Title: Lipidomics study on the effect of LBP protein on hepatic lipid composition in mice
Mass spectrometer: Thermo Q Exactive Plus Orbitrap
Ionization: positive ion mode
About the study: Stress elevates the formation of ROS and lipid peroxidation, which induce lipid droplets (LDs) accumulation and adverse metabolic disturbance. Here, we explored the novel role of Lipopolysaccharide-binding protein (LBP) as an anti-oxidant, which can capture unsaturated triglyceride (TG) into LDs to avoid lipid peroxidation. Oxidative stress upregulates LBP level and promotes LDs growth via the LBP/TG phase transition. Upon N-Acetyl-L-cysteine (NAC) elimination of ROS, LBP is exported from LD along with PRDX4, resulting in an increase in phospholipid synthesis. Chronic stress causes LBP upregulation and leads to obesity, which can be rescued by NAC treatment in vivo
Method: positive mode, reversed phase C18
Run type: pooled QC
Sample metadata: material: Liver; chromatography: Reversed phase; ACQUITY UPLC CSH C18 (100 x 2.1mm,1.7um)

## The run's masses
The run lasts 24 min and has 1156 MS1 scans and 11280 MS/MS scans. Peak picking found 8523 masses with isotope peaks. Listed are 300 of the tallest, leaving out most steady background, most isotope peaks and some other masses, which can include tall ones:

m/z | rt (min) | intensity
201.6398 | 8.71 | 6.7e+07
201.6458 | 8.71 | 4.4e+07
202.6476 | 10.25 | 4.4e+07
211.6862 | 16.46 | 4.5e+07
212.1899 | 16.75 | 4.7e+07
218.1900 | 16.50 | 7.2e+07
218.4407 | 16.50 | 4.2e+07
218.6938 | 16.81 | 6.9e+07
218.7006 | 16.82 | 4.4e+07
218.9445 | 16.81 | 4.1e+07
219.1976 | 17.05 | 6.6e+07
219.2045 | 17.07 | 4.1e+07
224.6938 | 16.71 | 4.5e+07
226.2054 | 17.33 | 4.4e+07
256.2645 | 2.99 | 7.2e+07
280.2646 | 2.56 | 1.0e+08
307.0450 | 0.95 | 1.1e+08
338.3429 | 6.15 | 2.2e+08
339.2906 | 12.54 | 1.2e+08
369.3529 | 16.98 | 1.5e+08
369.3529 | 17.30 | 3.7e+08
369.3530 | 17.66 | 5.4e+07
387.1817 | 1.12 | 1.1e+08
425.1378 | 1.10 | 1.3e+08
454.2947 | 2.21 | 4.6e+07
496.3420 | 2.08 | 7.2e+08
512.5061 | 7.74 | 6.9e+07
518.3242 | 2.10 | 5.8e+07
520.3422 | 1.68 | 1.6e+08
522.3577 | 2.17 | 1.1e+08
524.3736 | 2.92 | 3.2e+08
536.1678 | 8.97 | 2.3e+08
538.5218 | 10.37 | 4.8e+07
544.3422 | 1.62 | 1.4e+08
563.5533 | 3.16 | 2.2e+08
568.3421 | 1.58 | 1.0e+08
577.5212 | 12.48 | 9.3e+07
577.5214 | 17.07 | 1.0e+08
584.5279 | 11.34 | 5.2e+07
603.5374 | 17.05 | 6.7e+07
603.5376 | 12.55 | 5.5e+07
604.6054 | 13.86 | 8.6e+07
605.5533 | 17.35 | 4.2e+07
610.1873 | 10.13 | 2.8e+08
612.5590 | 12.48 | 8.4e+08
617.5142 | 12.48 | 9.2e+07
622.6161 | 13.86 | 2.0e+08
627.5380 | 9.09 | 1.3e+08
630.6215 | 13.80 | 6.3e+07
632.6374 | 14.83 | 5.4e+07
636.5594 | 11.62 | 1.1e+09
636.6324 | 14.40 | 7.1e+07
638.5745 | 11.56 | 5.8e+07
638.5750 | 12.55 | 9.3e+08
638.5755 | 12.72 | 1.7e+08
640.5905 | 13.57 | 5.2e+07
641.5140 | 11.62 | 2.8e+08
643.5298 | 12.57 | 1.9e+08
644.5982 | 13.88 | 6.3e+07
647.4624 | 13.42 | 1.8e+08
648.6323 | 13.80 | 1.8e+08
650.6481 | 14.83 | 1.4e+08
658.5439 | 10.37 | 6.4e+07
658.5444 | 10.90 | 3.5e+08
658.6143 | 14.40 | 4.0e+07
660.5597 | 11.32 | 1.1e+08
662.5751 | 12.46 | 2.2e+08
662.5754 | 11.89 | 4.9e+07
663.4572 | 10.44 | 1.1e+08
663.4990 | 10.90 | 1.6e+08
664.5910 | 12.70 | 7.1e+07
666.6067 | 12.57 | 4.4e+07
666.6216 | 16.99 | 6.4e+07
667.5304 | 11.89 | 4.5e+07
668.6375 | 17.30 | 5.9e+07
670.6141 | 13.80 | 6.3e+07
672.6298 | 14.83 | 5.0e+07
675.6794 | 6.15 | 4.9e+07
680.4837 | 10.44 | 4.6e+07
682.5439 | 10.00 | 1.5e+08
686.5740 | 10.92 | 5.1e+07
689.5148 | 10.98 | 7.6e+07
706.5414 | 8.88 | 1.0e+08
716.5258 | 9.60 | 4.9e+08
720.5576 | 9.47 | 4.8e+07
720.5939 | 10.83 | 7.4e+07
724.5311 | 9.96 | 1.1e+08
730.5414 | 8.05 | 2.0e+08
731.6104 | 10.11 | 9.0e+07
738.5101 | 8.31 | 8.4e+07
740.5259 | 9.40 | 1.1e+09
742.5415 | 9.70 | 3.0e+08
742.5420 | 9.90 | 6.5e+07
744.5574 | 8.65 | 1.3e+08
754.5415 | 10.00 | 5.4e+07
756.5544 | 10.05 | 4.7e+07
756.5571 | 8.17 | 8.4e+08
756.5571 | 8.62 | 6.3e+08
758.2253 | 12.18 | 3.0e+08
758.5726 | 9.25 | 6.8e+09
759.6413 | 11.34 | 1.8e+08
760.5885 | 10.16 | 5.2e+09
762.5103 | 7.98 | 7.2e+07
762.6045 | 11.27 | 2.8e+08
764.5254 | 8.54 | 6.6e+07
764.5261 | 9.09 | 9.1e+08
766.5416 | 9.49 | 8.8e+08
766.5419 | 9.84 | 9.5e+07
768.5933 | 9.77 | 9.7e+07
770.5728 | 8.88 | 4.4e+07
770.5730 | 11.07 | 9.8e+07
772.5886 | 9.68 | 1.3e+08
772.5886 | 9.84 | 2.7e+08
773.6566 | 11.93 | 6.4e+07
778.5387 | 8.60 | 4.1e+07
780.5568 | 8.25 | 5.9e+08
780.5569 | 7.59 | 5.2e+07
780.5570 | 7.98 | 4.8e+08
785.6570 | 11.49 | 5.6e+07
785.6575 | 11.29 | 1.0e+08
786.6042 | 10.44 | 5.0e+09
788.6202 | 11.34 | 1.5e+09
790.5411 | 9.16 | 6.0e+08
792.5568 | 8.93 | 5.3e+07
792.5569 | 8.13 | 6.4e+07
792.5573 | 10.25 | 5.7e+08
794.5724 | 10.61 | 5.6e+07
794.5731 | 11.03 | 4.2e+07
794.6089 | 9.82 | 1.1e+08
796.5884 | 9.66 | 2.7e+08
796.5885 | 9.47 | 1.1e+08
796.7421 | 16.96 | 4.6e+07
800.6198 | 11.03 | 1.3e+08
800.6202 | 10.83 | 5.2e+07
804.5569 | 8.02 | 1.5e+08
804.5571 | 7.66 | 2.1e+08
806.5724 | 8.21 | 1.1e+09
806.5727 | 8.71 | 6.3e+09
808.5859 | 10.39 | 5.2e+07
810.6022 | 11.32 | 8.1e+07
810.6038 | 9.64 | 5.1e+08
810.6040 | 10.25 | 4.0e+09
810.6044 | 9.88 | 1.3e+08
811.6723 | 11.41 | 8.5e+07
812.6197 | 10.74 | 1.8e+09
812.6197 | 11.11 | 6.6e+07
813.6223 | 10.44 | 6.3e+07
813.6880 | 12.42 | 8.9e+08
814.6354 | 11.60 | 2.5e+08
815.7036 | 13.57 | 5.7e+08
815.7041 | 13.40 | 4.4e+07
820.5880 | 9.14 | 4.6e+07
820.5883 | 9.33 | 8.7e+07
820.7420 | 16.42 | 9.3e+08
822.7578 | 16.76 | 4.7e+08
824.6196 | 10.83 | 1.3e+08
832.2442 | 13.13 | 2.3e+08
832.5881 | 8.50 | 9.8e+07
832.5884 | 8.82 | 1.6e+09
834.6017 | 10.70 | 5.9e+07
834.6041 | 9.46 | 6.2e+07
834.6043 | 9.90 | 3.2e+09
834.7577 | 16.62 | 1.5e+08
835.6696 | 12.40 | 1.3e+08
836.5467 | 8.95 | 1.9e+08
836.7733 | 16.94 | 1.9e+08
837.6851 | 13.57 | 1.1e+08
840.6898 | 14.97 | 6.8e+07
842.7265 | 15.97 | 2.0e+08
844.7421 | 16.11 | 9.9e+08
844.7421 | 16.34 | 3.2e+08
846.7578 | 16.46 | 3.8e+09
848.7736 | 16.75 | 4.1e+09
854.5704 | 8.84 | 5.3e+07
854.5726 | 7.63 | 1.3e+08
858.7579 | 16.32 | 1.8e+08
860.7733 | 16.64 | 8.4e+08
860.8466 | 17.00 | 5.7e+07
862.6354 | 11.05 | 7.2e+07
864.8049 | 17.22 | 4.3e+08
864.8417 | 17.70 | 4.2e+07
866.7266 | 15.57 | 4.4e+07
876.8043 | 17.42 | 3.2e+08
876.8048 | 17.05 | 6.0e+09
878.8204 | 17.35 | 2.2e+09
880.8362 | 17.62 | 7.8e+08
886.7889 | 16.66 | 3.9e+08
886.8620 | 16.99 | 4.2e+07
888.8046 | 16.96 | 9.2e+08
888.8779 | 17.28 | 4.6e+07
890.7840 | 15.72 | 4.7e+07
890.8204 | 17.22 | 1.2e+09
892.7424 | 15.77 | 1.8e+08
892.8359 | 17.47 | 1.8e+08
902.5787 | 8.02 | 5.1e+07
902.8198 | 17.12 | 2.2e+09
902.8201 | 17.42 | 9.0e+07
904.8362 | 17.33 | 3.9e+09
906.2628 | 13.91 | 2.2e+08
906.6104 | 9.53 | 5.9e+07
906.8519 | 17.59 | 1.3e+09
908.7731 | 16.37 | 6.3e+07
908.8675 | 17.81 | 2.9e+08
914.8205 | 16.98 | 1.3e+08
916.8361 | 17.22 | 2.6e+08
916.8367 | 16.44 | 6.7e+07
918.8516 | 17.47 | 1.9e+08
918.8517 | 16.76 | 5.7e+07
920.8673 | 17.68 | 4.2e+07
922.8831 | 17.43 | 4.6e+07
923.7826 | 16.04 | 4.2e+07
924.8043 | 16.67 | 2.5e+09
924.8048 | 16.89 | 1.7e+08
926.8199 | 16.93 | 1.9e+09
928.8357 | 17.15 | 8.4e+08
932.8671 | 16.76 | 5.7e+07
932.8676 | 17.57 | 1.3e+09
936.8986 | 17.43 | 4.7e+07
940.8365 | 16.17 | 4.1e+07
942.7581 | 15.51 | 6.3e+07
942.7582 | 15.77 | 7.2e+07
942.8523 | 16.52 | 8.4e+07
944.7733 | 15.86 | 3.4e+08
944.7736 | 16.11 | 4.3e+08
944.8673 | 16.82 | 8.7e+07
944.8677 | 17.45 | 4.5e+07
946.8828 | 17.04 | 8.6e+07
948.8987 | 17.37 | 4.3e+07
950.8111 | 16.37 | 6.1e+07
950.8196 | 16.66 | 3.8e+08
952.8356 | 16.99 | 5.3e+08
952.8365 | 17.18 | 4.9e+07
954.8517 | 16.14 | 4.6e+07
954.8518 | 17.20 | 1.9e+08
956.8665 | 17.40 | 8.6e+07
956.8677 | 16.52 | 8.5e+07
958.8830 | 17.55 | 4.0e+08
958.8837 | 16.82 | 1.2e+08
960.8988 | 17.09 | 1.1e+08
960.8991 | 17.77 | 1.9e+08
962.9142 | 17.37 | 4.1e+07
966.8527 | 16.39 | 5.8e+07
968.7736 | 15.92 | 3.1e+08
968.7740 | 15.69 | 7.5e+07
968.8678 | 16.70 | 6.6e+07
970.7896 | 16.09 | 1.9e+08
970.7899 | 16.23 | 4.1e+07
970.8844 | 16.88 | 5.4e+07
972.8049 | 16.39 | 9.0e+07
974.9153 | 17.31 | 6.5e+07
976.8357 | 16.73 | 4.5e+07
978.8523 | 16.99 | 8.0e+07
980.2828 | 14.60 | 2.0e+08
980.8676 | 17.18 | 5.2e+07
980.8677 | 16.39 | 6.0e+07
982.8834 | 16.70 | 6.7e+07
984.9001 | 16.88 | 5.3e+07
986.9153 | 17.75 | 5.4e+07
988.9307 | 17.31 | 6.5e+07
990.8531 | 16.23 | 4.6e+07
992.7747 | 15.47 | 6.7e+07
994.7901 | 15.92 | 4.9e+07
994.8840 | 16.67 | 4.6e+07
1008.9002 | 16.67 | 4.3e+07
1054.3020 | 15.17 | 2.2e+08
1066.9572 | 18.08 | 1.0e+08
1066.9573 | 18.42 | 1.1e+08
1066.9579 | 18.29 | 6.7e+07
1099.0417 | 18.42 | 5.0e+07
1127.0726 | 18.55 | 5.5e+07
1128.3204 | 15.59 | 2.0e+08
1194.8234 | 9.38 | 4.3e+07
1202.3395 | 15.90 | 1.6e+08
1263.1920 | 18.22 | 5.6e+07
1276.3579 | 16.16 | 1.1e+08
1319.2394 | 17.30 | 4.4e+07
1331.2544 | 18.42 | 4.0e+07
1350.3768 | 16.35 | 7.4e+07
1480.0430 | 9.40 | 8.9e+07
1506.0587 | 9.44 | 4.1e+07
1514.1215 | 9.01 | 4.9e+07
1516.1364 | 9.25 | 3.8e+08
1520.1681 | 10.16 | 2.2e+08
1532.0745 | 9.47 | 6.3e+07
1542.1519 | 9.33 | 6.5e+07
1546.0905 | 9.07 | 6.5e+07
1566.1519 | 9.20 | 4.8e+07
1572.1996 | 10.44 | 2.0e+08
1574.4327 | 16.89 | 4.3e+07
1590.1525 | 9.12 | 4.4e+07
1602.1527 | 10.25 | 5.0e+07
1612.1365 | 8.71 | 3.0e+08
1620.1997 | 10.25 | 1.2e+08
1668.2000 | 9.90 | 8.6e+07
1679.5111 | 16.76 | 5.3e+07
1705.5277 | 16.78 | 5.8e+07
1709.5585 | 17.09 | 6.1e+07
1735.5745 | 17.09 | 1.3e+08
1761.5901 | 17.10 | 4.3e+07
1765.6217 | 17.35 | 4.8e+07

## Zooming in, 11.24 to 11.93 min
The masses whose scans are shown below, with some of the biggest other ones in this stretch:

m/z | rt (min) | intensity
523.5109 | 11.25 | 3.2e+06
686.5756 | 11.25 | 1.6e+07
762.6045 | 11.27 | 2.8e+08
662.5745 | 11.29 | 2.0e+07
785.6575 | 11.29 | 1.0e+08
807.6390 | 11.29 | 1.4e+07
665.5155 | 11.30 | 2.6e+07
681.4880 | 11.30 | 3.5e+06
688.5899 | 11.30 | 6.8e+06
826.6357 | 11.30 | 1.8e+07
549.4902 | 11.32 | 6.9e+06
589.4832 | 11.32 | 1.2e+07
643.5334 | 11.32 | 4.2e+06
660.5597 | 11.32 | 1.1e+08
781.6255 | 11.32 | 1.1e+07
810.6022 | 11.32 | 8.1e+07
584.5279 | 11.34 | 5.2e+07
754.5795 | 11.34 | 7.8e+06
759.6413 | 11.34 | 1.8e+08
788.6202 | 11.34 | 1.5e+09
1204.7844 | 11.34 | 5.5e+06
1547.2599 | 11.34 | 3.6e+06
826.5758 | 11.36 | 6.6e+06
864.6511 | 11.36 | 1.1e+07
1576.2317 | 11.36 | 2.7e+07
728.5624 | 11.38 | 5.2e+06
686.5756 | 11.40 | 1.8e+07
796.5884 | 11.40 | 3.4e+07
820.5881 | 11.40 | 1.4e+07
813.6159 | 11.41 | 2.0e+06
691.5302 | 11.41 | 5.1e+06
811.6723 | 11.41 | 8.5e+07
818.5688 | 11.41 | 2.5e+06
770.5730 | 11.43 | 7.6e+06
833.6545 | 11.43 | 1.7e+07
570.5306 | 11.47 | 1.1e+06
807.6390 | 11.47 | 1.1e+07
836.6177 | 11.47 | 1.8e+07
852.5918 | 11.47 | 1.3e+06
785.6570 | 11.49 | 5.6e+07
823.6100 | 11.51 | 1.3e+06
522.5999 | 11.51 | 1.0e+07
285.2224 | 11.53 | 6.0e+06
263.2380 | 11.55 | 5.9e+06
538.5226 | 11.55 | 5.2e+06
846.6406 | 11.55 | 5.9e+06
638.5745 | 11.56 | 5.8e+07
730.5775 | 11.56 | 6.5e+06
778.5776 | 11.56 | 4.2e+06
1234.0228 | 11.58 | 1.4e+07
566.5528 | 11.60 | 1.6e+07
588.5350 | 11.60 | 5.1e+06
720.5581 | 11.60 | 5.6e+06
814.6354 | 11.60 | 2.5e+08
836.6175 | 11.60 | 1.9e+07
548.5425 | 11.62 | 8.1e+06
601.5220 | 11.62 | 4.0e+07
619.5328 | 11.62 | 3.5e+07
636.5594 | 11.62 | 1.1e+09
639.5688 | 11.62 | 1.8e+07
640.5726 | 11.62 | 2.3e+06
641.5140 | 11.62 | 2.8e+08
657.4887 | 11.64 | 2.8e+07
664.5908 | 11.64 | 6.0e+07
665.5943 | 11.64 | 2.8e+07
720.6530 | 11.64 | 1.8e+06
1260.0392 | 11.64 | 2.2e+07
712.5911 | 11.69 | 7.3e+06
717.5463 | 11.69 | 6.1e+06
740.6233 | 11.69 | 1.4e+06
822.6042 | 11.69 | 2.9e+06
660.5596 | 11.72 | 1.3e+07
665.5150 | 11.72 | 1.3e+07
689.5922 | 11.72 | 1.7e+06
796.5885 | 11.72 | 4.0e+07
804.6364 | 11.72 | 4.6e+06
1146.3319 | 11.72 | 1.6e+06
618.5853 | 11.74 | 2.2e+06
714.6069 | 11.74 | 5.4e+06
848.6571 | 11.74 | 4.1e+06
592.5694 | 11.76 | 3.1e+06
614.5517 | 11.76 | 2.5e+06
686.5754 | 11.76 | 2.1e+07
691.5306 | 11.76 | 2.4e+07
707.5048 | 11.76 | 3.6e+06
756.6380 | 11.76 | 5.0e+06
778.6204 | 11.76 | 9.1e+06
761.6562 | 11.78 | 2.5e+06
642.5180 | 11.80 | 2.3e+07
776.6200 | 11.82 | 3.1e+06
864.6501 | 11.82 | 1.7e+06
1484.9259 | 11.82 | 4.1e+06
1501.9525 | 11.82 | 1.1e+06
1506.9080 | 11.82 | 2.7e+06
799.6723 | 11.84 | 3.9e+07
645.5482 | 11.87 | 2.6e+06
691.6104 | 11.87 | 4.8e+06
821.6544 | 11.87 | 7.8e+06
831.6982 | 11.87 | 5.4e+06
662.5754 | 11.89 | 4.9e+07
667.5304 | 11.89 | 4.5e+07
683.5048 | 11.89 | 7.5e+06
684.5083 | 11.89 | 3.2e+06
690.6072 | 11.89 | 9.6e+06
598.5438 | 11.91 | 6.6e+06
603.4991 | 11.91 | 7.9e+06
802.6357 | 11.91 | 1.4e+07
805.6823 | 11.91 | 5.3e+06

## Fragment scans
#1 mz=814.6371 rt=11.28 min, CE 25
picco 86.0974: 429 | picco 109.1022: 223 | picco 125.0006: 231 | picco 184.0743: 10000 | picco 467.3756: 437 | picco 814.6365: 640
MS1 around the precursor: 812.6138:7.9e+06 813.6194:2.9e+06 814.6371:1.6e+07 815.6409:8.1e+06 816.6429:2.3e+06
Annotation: Fragments are those of a phosphatidylcholine. Mass fits PC 38:2, C46H88NO8P, as [M+H]+.
Peak formulas, by exact mass:
  86.0974: C5H12N+
  184.0743: C5H15NO4P+
  467.3756: C28H51O5+
  814.6365: precursor

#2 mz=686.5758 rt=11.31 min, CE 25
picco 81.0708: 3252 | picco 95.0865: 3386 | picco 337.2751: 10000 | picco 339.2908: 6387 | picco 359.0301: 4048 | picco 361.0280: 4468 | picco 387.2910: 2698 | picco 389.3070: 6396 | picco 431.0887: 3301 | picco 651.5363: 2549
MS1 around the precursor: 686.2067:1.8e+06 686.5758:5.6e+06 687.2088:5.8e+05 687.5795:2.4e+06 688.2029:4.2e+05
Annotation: Lipid: DG 40:6 (C43H72O5, [M+NH4]+).
Peak formulas, by exact mass:
  81.0708: C6H9+
  95.0865: C7H11+
  339.2908: C21H39O3+
  387.2910: C25H39O3+
  389.3070: C25H41O3+

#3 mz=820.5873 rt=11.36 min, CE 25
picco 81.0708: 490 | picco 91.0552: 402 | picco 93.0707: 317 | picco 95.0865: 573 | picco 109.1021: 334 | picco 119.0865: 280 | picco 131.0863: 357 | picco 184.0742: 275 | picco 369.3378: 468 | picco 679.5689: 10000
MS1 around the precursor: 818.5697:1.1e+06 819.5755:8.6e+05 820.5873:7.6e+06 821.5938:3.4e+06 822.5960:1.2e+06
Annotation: PE 42:6, C47H82NO8P, [M+H]+; phosphatidylethanolamine by its class-specific fragments.
Peak formulas, by exact mass:
  81.0708: C6H9+
  91.0552: C7H7+
  95.0865: C7H11+

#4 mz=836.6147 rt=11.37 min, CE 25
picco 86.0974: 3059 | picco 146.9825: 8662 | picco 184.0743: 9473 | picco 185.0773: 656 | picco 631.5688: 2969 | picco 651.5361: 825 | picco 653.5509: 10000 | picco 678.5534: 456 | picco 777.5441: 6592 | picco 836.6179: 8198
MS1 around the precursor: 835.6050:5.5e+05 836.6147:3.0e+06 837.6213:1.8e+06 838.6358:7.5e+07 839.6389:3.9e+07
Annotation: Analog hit: PC 34:1 | [M+Na]+ | delta +54.0470 | +C4H6. Formula C46H88NO8P, [M+Na]+. The formula is firmer than the structure.
Peak formulas, by exact mass:
  86.0974: C5H12N+
  146.9825: C2H5NaO4P+
  777.5441: C43H79NaO8P+ loss of C3H9N
  836.6179: precursor

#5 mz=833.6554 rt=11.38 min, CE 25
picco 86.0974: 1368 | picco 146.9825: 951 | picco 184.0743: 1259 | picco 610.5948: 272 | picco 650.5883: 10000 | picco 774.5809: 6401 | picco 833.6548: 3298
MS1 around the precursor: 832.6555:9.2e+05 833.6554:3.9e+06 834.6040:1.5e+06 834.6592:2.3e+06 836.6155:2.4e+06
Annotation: C47H91N2NaO6P+; most likely C47H91N2O6P as [M+Na]+. No structure assigned.
Peak formulas, by exact mass:
  86.0974: C5H12N+
  146.9825: C2H5NaO4P+
  774.5809: C44H82NNaO6P+ loss of C3H9N
  833.6548: precursor

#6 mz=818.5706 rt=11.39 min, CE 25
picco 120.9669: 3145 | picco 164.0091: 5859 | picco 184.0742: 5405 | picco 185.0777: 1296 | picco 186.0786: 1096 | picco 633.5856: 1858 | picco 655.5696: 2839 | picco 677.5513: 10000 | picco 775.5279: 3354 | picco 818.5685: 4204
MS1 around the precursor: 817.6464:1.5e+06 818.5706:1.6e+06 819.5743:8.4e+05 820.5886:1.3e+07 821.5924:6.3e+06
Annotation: The ion is C45H82NNaO8P+. Class: Glycerophospholipids.
Peak formulas, by exact mass:
  164.0091: C2H8NNaO4P+
  677.5513: C43H74NaO4+
  818.5685: precursor

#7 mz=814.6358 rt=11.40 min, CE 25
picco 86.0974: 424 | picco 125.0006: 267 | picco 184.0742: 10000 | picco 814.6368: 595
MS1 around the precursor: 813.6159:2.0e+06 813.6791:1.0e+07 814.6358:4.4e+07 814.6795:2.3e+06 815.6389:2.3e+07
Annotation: C46H89NO8P+; most likely C46H88NO8P as [M+H]+. No structure assigned. Class: Glycerophospholipids.
Peak formulas, by exact mass:
  86.0974: C5H12N+
  184.0742: C5H15NO4P+
  814.6368: precursor

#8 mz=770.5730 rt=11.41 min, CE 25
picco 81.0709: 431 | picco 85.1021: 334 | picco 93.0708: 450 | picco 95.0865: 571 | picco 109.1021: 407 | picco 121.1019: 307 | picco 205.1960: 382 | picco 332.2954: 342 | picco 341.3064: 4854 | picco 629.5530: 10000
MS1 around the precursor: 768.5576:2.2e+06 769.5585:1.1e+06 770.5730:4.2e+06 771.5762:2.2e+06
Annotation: PE 38:3, C43H80NO8P, [M+H]+; phosphatidylethanolamine by its class-specific fragments.
Peak formulas, by exact mass:
  81.0709: C6H9+
  93.0708: C7H9+
  95.0865: C7H11+
  109.1021: C8H13+
  341.3064: C21H41O3+
  629.5530: C41H73O4+

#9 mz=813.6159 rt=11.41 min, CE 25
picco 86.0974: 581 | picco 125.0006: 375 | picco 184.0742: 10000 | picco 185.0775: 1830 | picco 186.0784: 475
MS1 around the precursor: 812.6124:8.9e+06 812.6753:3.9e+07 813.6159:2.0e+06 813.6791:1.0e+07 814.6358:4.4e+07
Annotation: A weak lead: PE 40:4, C45H82NO8P, [M+NH4]+. This ion alone may not settle the call. The spectrum may be mixed.
Peak formulas, by exact mass:
  86.0974: C5H12N+
  184.0742: C5H15NO4P+

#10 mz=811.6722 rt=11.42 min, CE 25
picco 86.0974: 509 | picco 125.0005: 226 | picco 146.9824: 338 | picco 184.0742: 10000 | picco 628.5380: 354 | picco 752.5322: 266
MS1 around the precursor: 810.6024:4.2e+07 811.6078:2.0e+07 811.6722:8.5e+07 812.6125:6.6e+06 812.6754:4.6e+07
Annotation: Elutes with scan 5, and the two masses fit one molecule, C47H91N2O6P, as [M+Na]+ there and [M+H]+ here. Lipid SM 42:3;O2 (C47H91N2O6P, [M+H]+); chains and positions are not fixed.
Peak formulas, by exact mass:
  86.0974: C5H12N+
  184.0742: C5H15NO4P+

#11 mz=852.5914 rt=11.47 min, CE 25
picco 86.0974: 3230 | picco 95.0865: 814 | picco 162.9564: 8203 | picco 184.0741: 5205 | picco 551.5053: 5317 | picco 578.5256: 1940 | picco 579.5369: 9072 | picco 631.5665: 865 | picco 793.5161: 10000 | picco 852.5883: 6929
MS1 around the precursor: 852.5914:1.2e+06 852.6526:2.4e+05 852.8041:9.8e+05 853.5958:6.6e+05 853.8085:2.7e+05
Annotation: Comes out with scan 4, and together they fit one molecule, C46H88NO8P, as [M+Na]+ there and [M+K]+ here. Without that clue: Small ions: 95.0865 C7H11+, 86.0974 C5H12N+. No confident formula. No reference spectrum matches. The spectrum may be mixed.

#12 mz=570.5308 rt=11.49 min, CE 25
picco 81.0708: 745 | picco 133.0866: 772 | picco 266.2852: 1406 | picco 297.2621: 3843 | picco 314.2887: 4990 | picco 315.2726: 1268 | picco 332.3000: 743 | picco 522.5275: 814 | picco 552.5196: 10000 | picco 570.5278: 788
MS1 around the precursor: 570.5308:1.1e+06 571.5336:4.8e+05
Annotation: Small ions: 81.0708 C6H9+. No confident formula. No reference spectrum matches. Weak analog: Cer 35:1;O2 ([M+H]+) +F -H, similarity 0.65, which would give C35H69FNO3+.

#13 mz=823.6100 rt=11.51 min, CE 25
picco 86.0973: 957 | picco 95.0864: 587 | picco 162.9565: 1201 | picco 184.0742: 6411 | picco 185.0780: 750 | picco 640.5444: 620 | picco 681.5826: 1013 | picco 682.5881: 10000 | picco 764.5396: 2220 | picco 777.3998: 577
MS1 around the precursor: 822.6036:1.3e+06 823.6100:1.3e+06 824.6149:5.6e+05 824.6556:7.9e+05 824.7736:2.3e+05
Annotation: Mass differences fit C3H9N to 764.5396. Small ions: 95.0864 C7H11+, 86.0973 C5H12N+. No confident formula. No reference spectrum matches.

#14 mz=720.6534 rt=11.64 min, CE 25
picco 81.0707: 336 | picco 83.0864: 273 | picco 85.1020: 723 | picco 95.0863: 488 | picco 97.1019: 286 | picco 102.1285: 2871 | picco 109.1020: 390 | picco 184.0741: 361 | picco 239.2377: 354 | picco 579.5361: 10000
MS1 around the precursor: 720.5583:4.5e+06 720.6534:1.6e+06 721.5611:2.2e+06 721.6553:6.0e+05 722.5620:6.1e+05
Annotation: Small ions: 102.1285 C6H16N+, 85.1020 C6H13+. No confident formula. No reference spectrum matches. The spectrum may be mixed.

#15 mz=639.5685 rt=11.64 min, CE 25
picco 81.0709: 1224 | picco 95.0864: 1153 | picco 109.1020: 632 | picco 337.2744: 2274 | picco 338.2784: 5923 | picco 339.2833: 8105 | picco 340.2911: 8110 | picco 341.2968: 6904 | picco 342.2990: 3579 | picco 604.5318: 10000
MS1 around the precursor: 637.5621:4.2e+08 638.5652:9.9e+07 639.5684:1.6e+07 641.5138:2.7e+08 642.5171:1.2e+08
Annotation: Mass differences fit H2O + NH3 to 604.5318. Small ions: 109.1020 C8H13+, 95.0864 C7H11+, 81.0709 C6H9+. No confident formula. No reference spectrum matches.

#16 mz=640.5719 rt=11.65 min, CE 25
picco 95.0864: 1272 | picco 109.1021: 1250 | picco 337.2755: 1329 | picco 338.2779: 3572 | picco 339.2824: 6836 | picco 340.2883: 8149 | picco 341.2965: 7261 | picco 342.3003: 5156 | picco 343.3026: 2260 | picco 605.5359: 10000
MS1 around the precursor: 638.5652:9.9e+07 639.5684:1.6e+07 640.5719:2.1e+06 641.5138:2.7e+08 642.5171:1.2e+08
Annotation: Mass differences fit H2O + NH3 to 605.5359. Small ions: 109.1021 C8H13+, 95.0864 C7H11+. No confident formula. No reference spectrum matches.

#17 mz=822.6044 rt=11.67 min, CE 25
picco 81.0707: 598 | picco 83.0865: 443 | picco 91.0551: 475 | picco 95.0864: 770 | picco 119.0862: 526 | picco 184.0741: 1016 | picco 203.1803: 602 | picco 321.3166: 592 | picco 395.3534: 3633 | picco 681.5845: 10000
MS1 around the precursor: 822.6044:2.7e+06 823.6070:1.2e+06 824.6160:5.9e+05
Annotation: The ion is C47H85NO8P+.

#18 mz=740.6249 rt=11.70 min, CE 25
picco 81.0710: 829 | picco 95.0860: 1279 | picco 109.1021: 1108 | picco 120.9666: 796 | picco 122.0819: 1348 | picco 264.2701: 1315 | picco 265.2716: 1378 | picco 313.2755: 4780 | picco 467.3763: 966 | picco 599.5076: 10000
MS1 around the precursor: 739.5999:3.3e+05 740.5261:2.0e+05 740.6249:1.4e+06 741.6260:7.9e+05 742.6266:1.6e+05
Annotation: Small ions: 122.0819 C4H12NO3+, 109.1021 C8H13+, 95.0860 C7H11+, 81.0710 C6H9+. Candidate ion formulas, none certain: C47H82NO5+ 0.17. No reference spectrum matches.

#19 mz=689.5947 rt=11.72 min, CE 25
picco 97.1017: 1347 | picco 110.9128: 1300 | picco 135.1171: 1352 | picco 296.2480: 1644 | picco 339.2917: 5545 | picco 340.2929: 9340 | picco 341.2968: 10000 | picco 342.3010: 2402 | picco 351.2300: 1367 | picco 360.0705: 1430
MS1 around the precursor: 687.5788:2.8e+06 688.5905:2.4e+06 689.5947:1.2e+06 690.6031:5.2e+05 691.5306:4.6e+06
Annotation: Best ion formula, uncertain: C43H78NO5+. What was isolated is the M+1 isotope of that ion.

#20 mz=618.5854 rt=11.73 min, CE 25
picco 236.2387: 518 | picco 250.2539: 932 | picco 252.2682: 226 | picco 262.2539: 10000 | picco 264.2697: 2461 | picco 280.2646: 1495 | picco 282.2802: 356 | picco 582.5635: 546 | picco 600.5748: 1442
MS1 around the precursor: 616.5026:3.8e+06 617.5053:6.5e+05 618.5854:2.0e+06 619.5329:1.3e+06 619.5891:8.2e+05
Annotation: The ion is C40H76NO3+.

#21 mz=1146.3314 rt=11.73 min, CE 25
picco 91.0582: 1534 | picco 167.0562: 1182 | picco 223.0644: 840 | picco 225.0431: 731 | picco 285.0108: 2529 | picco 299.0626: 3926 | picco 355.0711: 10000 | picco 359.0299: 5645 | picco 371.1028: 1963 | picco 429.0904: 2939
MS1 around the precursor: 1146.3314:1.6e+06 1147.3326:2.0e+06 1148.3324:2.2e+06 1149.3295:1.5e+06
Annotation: Likely siloxane background ion.

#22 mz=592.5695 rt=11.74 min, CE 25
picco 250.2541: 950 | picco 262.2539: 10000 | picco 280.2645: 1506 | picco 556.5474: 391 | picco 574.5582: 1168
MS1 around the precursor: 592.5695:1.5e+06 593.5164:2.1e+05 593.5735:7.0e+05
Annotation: The ion is C38H74NO3+.

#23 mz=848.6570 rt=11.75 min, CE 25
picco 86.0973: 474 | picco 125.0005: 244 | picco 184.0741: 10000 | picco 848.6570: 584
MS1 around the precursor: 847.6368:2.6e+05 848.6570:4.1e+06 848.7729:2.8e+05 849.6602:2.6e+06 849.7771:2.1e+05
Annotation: C50H91NO7P+; most likely C50H90NO7P as [M+H]+. No structure assigned. A better scan would help confirm this.
Peak formulas, by exact mass:
  86.0973: C5H12N+
  184.0741: C5H15NO4P+
  848.6570: precursor

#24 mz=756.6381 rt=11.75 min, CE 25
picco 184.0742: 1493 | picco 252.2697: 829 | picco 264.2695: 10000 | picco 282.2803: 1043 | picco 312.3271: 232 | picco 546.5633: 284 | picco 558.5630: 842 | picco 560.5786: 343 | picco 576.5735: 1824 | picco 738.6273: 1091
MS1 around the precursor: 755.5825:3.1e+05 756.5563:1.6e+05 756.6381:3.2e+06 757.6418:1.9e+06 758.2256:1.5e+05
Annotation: The fragments point to hexosylceramide: HexCer 18:1;O2/20:0, C44H85NO8, [M+H]+.
Peak formulas, by exact mass:
  252.2697: C17H34N+
  738.6273: C44H84NO7+ loss of H2O

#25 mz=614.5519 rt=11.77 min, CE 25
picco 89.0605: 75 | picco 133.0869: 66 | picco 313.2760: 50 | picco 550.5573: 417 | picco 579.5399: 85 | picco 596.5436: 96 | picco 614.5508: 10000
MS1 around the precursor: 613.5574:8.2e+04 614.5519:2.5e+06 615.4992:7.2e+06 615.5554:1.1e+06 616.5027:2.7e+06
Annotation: The ion is C38H73NNaO3+. This ion alone may not settle the call.

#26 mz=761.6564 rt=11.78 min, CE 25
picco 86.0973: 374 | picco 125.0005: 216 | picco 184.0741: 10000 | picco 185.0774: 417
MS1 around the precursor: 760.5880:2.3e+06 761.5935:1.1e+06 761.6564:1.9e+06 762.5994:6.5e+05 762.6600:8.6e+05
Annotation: C43H90N2O6P+; most likely C43H89N2O6P as [M+H]+. No structure assigned.
Peak formulas, by exact mass:
  184.0741: C5H15NO4P+

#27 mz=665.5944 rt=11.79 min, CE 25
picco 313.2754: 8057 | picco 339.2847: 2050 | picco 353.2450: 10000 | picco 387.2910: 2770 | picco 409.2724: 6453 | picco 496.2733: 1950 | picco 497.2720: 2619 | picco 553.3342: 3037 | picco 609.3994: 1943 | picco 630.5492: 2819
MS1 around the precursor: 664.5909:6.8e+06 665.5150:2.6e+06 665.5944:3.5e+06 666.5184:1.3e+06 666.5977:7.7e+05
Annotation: Best ion formula, uncertain: C41H78NO5+. What was isolated is the M+1 isotope of that ion.

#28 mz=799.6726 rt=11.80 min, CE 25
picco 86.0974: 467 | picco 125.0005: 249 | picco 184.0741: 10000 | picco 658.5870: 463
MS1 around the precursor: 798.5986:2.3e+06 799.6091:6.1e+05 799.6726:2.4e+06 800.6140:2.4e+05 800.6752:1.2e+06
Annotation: Lipid SM 41:2;O2 (C46H91N2O6P, [M+H]+); chains and positions are not fixed.
Peak formulas, by exact mass:
  86.0974: C5H12N+
  184.0741: C5H15NO4P+

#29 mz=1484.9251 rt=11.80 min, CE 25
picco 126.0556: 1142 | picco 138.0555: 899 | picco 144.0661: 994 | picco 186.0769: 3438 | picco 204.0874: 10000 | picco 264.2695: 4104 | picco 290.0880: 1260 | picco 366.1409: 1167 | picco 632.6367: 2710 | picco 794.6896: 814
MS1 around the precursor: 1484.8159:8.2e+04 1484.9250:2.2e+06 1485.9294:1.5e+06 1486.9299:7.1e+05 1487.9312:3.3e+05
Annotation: Tentatively CCCCCCCCCCCCCC=CC(O)C(COC1OC(CO)C(OC2OC(CO)C(OC3OC(CO)C(O)C(O)C3NC(C)=O)C(OC3(C(=O)O)CC(O)C(NC(=O)CO)C(C(O)C(O)CO)O3)C2O)C(O)C1O)NC(=O)CCCCCCCCCCCCCCCCCCCCCCC or a related isomer (C73H133N3O27, [M+H]+). Class: Sphingolipids.
Peak formulas, by exact mass:
  126.0556: C6H8NO2+
  138.0555: C7H8NO2+
  144.0661: C6H10NO3+
  186.0769: C8H12NO4+
  204.0874: C8H14NO5+

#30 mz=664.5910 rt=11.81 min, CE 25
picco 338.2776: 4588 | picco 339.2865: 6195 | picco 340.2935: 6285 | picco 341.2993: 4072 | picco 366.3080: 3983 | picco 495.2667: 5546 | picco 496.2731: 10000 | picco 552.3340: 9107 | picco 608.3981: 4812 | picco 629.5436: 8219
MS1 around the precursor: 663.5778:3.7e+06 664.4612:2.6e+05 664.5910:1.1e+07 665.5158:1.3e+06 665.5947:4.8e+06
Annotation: Best ion formula, uncertain: C41H78NO5+. Some main peaks are unassigned, so the spectrum may be mixed.

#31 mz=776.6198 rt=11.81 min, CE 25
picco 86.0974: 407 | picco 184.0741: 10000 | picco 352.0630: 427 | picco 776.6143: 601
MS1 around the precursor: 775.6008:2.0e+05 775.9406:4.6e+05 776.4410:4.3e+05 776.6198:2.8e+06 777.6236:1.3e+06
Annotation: Lipid PC 35:0 (C43H86NO8P, [M+H]+); chains and positions are not fixed.
Peak formulas, by exact mass:
  86.0974: C5H12N+
  184.0741: C5H15NO4P+
  776.6143: precursor

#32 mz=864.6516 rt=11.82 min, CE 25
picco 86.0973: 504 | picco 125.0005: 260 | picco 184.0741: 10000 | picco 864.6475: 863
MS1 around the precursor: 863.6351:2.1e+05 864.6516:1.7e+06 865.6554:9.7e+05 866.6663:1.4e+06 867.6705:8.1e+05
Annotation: PC 42:5, C50H90NO8P, [M+H]+; phosphatidylcholine by its class-specific fragments.
Peak formulas, by exact mass:
  86.0973: C5H12N+
  184.0741: C5H15NO4P+
  864.6475: precursor

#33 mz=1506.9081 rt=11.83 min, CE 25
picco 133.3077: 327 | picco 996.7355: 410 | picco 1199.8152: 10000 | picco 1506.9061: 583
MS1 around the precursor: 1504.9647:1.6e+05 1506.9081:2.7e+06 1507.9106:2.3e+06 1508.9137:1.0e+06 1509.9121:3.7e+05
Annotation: Appears at about the same time as scan 29, and the two masses fit one molecule, C73H133N3O27, as [M+H]+ there and [M+Na]+ here. Tentatively CCCCCCCCCCCCCC=CC(O)C(COC1OC(CO)C(OC2OC(CO)C(OC3OC(CO)C(O)C(O)C3NC(C)=O)C(OC3(C(=O)O)CC(O)C(NC(=O)CO)C(C(O)C(O)CO)O3)C2O)C(O)C1O)NC(=O)CCCCCCCCCCCCCCCCCCCCCCC or a related isomer (C73H133N3O27, [M+Na]+).
Chance of each structure for C73H133N3O27 [M+Na]+:
  CCCCCCCCCCCCCC=CC(O)C(COC1OC(CO)C(OC2OC(CO)C(OC3OC(CO)C(O)C(O)C3NC(C)=O)C(OC3(C(=O)O)CC(O)C(NC(=O)CO)C(C(O)C(O)CO)O3)C2O)C(O)C1O)NC(=O)CCCCCCCCCCCCCCCCCCCCCCC: 21%
  something else: 79%

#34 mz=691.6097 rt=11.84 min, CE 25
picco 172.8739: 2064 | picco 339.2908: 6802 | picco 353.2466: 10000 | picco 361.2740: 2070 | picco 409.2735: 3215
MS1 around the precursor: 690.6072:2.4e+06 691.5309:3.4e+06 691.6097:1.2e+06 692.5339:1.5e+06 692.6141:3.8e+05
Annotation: Best ion formula, uncertain: C43H80NO5+. What was isolated is the M+1 isotope of that ion. The spectrum may be mixed.

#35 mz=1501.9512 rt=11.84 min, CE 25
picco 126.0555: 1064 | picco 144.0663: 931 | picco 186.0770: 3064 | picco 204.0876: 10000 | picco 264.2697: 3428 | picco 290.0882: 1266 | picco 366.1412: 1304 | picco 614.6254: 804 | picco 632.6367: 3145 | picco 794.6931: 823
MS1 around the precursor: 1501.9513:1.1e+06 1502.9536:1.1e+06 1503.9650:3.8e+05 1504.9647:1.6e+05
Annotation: Appears at about the same time as scan 29, and together they fit one molecule, C73H133N3O27, as [M+H]+ there and [M+NH4]+ here. So this ion is probably C73H137N4O27+.
Peak formulas, by exact mass:
  126.0555: C6H8NO2+
  144.0663: C6H10NO3+
  186.0770: C8H12NO4+
  204.0876: C8H14NO5+
  264.2697: C18H34N+
  290.0882: C9H14N4O7+•

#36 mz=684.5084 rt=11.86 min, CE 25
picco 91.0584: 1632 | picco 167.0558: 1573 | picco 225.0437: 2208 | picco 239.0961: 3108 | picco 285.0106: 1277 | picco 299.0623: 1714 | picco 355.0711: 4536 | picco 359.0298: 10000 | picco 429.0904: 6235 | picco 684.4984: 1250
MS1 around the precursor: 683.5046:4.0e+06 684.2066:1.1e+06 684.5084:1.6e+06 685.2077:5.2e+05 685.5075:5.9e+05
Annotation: Likely siloxane background ion.

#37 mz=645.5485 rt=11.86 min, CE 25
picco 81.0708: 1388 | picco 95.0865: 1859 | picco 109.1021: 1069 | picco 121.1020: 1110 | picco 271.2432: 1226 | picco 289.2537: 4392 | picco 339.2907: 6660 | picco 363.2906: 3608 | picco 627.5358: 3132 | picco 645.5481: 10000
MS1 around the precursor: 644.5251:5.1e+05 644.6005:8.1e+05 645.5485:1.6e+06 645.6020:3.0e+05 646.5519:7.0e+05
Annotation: The ion is C41H73O5+.

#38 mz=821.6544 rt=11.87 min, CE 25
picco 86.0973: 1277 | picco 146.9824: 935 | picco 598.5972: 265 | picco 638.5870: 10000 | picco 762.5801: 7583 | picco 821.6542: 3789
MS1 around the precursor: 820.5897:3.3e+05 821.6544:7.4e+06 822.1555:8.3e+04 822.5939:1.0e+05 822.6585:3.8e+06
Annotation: Appears at about the same time as scan 28, and the two masses fit one molecule, C46H91N2O6P, as [M+H]+ there and [M+Na]+ here. That would make the ion C46H91N2NaO6P+.

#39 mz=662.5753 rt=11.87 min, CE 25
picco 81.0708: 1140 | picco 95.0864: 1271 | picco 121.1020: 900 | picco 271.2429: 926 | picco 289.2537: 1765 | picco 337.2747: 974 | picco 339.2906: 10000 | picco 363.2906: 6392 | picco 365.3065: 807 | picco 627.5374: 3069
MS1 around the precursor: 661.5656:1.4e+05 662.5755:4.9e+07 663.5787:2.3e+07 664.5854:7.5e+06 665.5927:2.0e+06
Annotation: Appears at about the same time as scan 37, and together they fit one molecule, C41H72O5, as [M+H]+ there and [M+NH4]+ here. DG 18:1_20:3, C41H72O5, [M+NH4]+; diacylglycerol by its class-specific fragments.
Peak formulas, by exact mass:
  81.0708: C6H9+
  95.0864: C7H11+
  365.3065: C23H41O3+
  627.5374: C41H71O4+ loss of H2O + NH3

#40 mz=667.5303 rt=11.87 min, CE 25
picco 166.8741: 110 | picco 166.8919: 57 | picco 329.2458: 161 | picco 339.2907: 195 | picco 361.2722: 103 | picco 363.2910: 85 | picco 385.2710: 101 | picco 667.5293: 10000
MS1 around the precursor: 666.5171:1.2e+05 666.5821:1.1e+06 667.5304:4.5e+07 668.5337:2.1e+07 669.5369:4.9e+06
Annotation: Appears at about the same time as scan 39, and the two masses fit one molecule, C41H72O5, as [M+NH4]+ there and [M+Na]+ here. The ion is then C41H72NaO5+.

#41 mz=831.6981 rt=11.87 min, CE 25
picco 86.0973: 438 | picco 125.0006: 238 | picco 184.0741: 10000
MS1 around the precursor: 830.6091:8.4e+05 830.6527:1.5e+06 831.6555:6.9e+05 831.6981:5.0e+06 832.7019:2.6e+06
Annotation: Best ion formula, uncertain: C47H96N2O7P+. This ion alone may not settle the call.
Peak formulas, by exact mass:
  86.0973: C5H12N+
  184.0741: C5H15NO4P+

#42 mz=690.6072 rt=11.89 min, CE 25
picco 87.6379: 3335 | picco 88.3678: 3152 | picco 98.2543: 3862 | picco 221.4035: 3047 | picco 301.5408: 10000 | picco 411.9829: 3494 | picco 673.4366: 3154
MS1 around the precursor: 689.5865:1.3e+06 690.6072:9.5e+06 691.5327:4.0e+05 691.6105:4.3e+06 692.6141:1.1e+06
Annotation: Best ion formula, uncertain: C43H80NO5+. A better scan would help confirm this. Some main peaks are unassigned, so the spectrum may be mixed.

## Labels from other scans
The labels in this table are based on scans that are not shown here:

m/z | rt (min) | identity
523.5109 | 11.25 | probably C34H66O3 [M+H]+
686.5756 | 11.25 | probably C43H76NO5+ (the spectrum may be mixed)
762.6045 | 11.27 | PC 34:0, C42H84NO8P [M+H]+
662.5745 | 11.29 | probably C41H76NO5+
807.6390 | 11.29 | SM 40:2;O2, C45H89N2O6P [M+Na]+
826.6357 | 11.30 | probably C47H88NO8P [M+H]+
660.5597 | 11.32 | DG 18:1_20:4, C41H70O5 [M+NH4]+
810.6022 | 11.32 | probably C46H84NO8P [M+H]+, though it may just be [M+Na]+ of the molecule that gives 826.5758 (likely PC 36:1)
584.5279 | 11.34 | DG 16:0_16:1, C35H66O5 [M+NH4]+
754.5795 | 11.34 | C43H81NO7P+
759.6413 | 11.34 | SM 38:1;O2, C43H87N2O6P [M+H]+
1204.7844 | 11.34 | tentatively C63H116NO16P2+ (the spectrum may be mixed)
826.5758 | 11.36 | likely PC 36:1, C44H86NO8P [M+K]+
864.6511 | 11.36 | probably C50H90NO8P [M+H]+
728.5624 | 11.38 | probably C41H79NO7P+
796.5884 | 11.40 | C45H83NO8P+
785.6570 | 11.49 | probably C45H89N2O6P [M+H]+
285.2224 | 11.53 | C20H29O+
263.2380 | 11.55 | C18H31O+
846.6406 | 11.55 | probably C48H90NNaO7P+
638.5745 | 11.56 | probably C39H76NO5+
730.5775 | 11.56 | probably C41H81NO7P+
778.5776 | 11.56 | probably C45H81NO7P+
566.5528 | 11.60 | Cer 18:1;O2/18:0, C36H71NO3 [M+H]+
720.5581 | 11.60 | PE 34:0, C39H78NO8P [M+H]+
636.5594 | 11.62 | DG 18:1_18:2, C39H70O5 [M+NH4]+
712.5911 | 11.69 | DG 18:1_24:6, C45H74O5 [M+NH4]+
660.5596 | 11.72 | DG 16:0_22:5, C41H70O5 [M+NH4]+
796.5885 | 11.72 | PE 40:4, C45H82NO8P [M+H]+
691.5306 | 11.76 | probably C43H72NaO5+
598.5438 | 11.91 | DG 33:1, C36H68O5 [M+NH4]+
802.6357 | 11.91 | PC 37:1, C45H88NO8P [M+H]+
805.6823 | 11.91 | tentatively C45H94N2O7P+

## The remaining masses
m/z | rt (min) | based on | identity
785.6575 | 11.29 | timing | probably [M+H]+ of the molecule that gives 807.6390 (SM 40:2;O2)
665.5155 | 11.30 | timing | probably [M+Na]+ of the molecule that gives 660.5597 (DG 18:1_20:4)
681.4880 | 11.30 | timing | probably [M+K]+ of the molecule that gives 660.5597 (DG 18:1_20:4)
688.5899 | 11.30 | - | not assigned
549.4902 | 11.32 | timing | probably [M+H-H2O]+ of the molecule that gives 584.5279 (DG 16:0_16:1)
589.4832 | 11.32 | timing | probably [M+Na]+ of the molecule that gives 584.5279 (DG 16:0_16:1)
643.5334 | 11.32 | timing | probably [M+H]+ of the molecule that gives 660.5597 (DG 18:1_20:4)
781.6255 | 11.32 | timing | probably [M+Na]+ of the molecule that gives 759.6413 (SM 38:1;O2)
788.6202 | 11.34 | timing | probably [M+H]+ of the molecule that gives 826.5758 (likely PC 36:1)
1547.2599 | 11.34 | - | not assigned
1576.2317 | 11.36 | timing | probably [2M+H]+ of the molecule that gives 826.5758 (likely PC 36:1)
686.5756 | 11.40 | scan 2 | DG 40:6, C43H72O5 [M+NH4]+
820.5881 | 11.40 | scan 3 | PE 42:6, C47H82NO8P [M+H]+
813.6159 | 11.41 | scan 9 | tentatively PE 40:4, C45H82NO8P [M+NH4]+ (the spectrum may be mixed)
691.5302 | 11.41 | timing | probably [M+Na]+ of the molecule that gives 686.5756 (DG 40:6)
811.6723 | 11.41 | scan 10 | SM 42:3;O2, C47H91N2O6P [M+H]+
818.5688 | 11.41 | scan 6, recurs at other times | C45H82NNaO8P+ (perhaps background, or a peak's tail)
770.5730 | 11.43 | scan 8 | PE 38:3, C43H80NO8P [M+H]+
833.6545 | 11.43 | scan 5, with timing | probably [M+Na]+ of the molecule that gives 811.6723 (SM 42:3;O2)
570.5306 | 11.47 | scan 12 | not assigned
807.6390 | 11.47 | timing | probably [M+Na]+ of the molecule that gives 785.6570 (C45H89N2O6P)
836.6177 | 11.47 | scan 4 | probably C46H88NO8P [M+Na]+
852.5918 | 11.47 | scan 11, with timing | probably [M+K]+ of the molecule that gives 836.6177 (C46H88NO8P)
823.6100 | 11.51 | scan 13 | not assigned
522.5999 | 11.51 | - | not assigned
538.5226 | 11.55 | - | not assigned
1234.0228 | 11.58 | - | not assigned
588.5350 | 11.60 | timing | probably [M+Na]+ of the molecule that gives 566.5528 (Cer 18:1;O2/18:0)
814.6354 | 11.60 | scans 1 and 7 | PC 38:2, C46H88NO8P [M+H]+
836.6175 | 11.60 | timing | probably [M+Na]+ of the molecule that gives 814.6354 (PC 38:2)
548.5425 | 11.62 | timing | probably [M+H-H2O]+ of the molecule that gives 566.5528 (Cer 18:1;O2/18:0)
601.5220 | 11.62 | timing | probably [M+H-H2O]+ of the molecule that gives 636.5594 (DG 18:1_18:2)
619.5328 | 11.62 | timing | probably [M+H]+ of the molecule that gives 636.5594 (DG 18:1_18:2)
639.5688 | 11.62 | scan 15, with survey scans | probably an isotope peak of 636.5594
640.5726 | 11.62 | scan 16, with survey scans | probably an isotope peak of 636.5594
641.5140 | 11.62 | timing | probably [M+Na]+ of the molecule that gives 636.5594 (DG 18:1_18:2)
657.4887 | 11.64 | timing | probably [M+K]+ of the molecule that gives 636.5594 (DG 18:1_18:2)
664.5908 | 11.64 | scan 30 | tentatively C41H78NO5+ (the spectrum may be mixed)
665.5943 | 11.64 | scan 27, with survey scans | probably an isotope peak of 664.5908
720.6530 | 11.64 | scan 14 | not assigned
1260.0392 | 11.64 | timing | probably [2M+Na]+ of the molecule that gives 636.5594 (DG 18:1_18:2)
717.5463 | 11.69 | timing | probably [M+Na]+ of the molecule that gives 712.5911 (DG 18:1_24:6)
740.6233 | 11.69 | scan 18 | not assigned
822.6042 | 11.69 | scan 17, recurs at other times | probably C47H85NO8P+ (perhaps background, or a peak's tail)
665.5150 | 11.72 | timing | probably [M+Na]+ of the molecule that gives 660.5596 (DG 16:0_22:5)
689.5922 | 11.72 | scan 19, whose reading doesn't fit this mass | not assigned
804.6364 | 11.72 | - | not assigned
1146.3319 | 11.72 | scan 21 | probably a siloxane background ion
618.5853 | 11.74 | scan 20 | probably C40H76NO3+
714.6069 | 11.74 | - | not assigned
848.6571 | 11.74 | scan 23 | probably C50H90NO7P [M+H]+
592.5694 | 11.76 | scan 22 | probably C38H74NO3+
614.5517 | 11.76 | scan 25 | probably C38H73NNaO3+
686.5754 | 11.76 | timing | probably [M+NH4]+ of the molecule that gives 691.5306 (C43H72O5)
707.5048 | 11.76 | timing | probably [M+K]+ of the molecule that gives 691.5306 (C43H72O5)
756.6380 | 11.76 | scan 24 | HexCer 18:1;O2/20:0, C44H85NO8 [M+H]+
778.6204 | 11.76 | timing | probably [M+Na]+ of the molecule that gives 756.6380 (HexCer 18:1;O2/20:0)
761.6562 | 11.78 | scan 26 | probably C43H89N2O6P [M+H]+
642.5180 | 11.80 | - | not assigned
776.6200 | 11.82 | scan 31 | PC 35:0, C43H86NO8P [M+H]+
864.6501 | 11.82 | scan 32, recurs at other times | PC 42:5, C50H90NO8P [M+H]+ (perhaps background, or a peak's tail)
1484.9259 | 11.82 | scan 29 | tentatively CCCCCCCCCCCCCC=CC(O)C(COC1OC(CO)C(OC2OC(CO)C(OC3OC(CO)C(O)C(O)C3NC(C)=O)C(OC3(C(=O)O)CC(O)C(NC(=O)CO)C(C(O)C(O)CO)O3)C2O)C(O)C1O)NC(=O)CCCCCCCCCCCCCCCCCCCCCCC or an isomer, C73H133N3O27 [M+H]+
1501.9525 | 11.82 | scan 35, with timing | probably [M+NH4]+ of the molecule that gives 1484.9259 (C73H133N3O27)
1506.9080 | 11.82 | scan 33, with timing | probably [M+Na]+ of the molecule that gives 1484.9259 (C73H133N3O27)
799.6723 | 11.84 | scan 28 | SM 41:2;O2, C46H91N2O6P [M+H]+
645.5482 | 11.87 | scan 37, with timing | probably [M+H]+ of the molecule that gives 662.5754 (DG 18:1_20:3)
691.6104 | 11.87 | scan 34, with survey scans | probably an isotope peak of 690.6072
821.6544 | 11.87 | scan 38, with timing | probably [M+Na]+ of the molecule that gives 799.6723 (SM 41:2;O2)
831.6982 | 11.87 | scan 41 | tentatively C47H96N2O7P+
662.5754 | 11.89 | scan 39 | DG 18:1_20:3, C41H72O5 [M+NH4]+
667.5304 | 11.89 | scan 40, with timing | probably [M+Na]+ of the molecule that gives 662.5754 (DG 18:1_20:3)
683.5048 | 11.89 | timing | probably [M+K]+ of the molecule that gives 662.5754 (DG 18:1_20:3)
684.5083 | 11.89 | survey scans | probably an isotope peak of 683.5048
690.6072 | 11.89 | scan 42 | tentatively C43H80NO5+ (the spectrum may be mixed)
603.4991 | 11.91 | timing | probably [M+Na]+ of the molecule that gives 598.5438 (DG 33:1)

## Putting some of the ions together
- At 11.29 min, 2 masses probably come from one molecule, SM 40:2;O2 (C45H89N2O6P): 807.6390 [M+Na]+ and 785.6575 [M+H]+.
- At 11.32 min, 4 masses probably come from one molecule, DG 18:1_20:4 (C41H70O5): 660.5597 [M+NH4]+, 643.5334 [M+H]+, 665.5155 [M+Na]+ and 681.4880 [M+K]+.
- At 11.34 min, 2 masses probably come from one molecule, SM 38:1;O2 (C43H87N2O6P): 759.6413 [M+H]+ and 781.6255 [M+Na]+.
- At 11.34 min, 3 masses probably come from one molecule, DG 16:0_16:1 (C35H66O5): 584.5279 [M+NH4]+, 589.4832 [M+Na]+ and 549.4902 [M+H-H2O]+.
- At 11.36 min, 3 masses probably come from one molecule, likely PC 36:1 (C44H86NO8P): 826.5758 [M+K]+, 788.6202 [M+H]+ and 1576.2317 [2M+H]+.
- At 11.40 min, 2 masses probably come from one molecule, DG 40:6 (C43H72O5): 686.5756 [M+NH4]+ and 691.5302 [M+Na]+.
- At 11.41 min, 2 masses probably come from one molecule, SM 42:3;O2 (C47H91N2O6P): 811.6723 [M+H]+ and 833.6545 [M+Na]+.
- At 11.47 min, 2 masses probably come from one molecule, C46H88NO8P: 836.6177 [M+Na]+ and 852.5918 [M+K]+.
- At 11.49 min, 2 masses probably come from one molecule, C45H89N2O6P: 785.6570 [M+H]+ and 807.6390 [M+Na]+.
- At 11.60 min, 2 masses probably come from one molecule, PC 38:2 (C46H88NO8P): 814.6354 [M+H]+ and 836.6175 [M+Na]+.
- At 11.60 min, 3 masses probably come from one molecule, Cer 18:1;O2/18:0 (C36H71NO3): 566.5528 [M+H]+, 588.5350 [M+Na]+ and 548.5425 [M+H-H2O]+.
- At 11.62 min, 6 masses probably come from one molecule, DG 18:1_18:2 (C39H70O5): 636.5594 [M+NH4]+, 619.5328 [M+H]+, 641.5140 [M+Na]+, 657.4887 [M+K]+, 601.5220 [M+H-H2O]+ and 1260.0392 [2M+Na]+.
- At 11.69 min, 2 masses probably come from one molecule, DG 18:1_24:6 (C45H74O5): 712.5911 [M+NH4]+ and 717.5463 [M+Na]+.
- At 11.72 min, 2 masses probably come from one molecule, DG 16:0_22:5 (C41H70O5): 660.5596 [M+NH4]+ and 665.5150 [M+Na]+.
- At 11.76 min, 2 masses probably come from one molecule, HexCer 18:1;O2/20:0 (C44H85NO8): 756.6380 [M+H]+ and 778.6204 [M+Na]+.
- At 11.76 min, 3 masses probably come from one molecule, C43H72O5: 691.5306 [M+Na]+, 686.5754 [M+NH4]+ and 707.5048 [M+K]+.
- At 11.82 min, 3 masses probably come from one molecule, tentatively CCCCCCCCCCCCCC=CC(O)C(COC1OC(CO)C(OC2OC(CO)C(OC3OC(CO)C(O)C(O)C3NC(C)=O)C(OC3(C(=O)O)CC(O)C(NC(=O)CO)C(C(O)C(O)CO)O3)C2O)C(O)C1O)NC(=O)CCCCCCCCCCCCCCCCCCCCCCC or an isomer (C73H133N3O27): 1484.9259 [M+H]+, 1506.9080 [M+Na]+ and 1501.9525 [M+NH4]+.
- At 11.84 min, 2 masses probably come from one molecule, SM 41:2;O2 (C46H91N2O6P): 799.6723 [M+H]+ and 821.6544 [M+Na]+.
- At 11.89 min, 4 masses probably come from one molecule, DG 18:1_20:3 (C41H72O5): 662.5754 [M+NH4]+, 645.5482 [M+H]+, 667.5304 [M+Na]+ and 683.5048 [M+K]+.
- At 11.91 min, 2 masses probably come from one molecule, DG 33:1 (C36H68O5): 598.5438 [M+NH4]+ and 603.4991 [M+Na]+.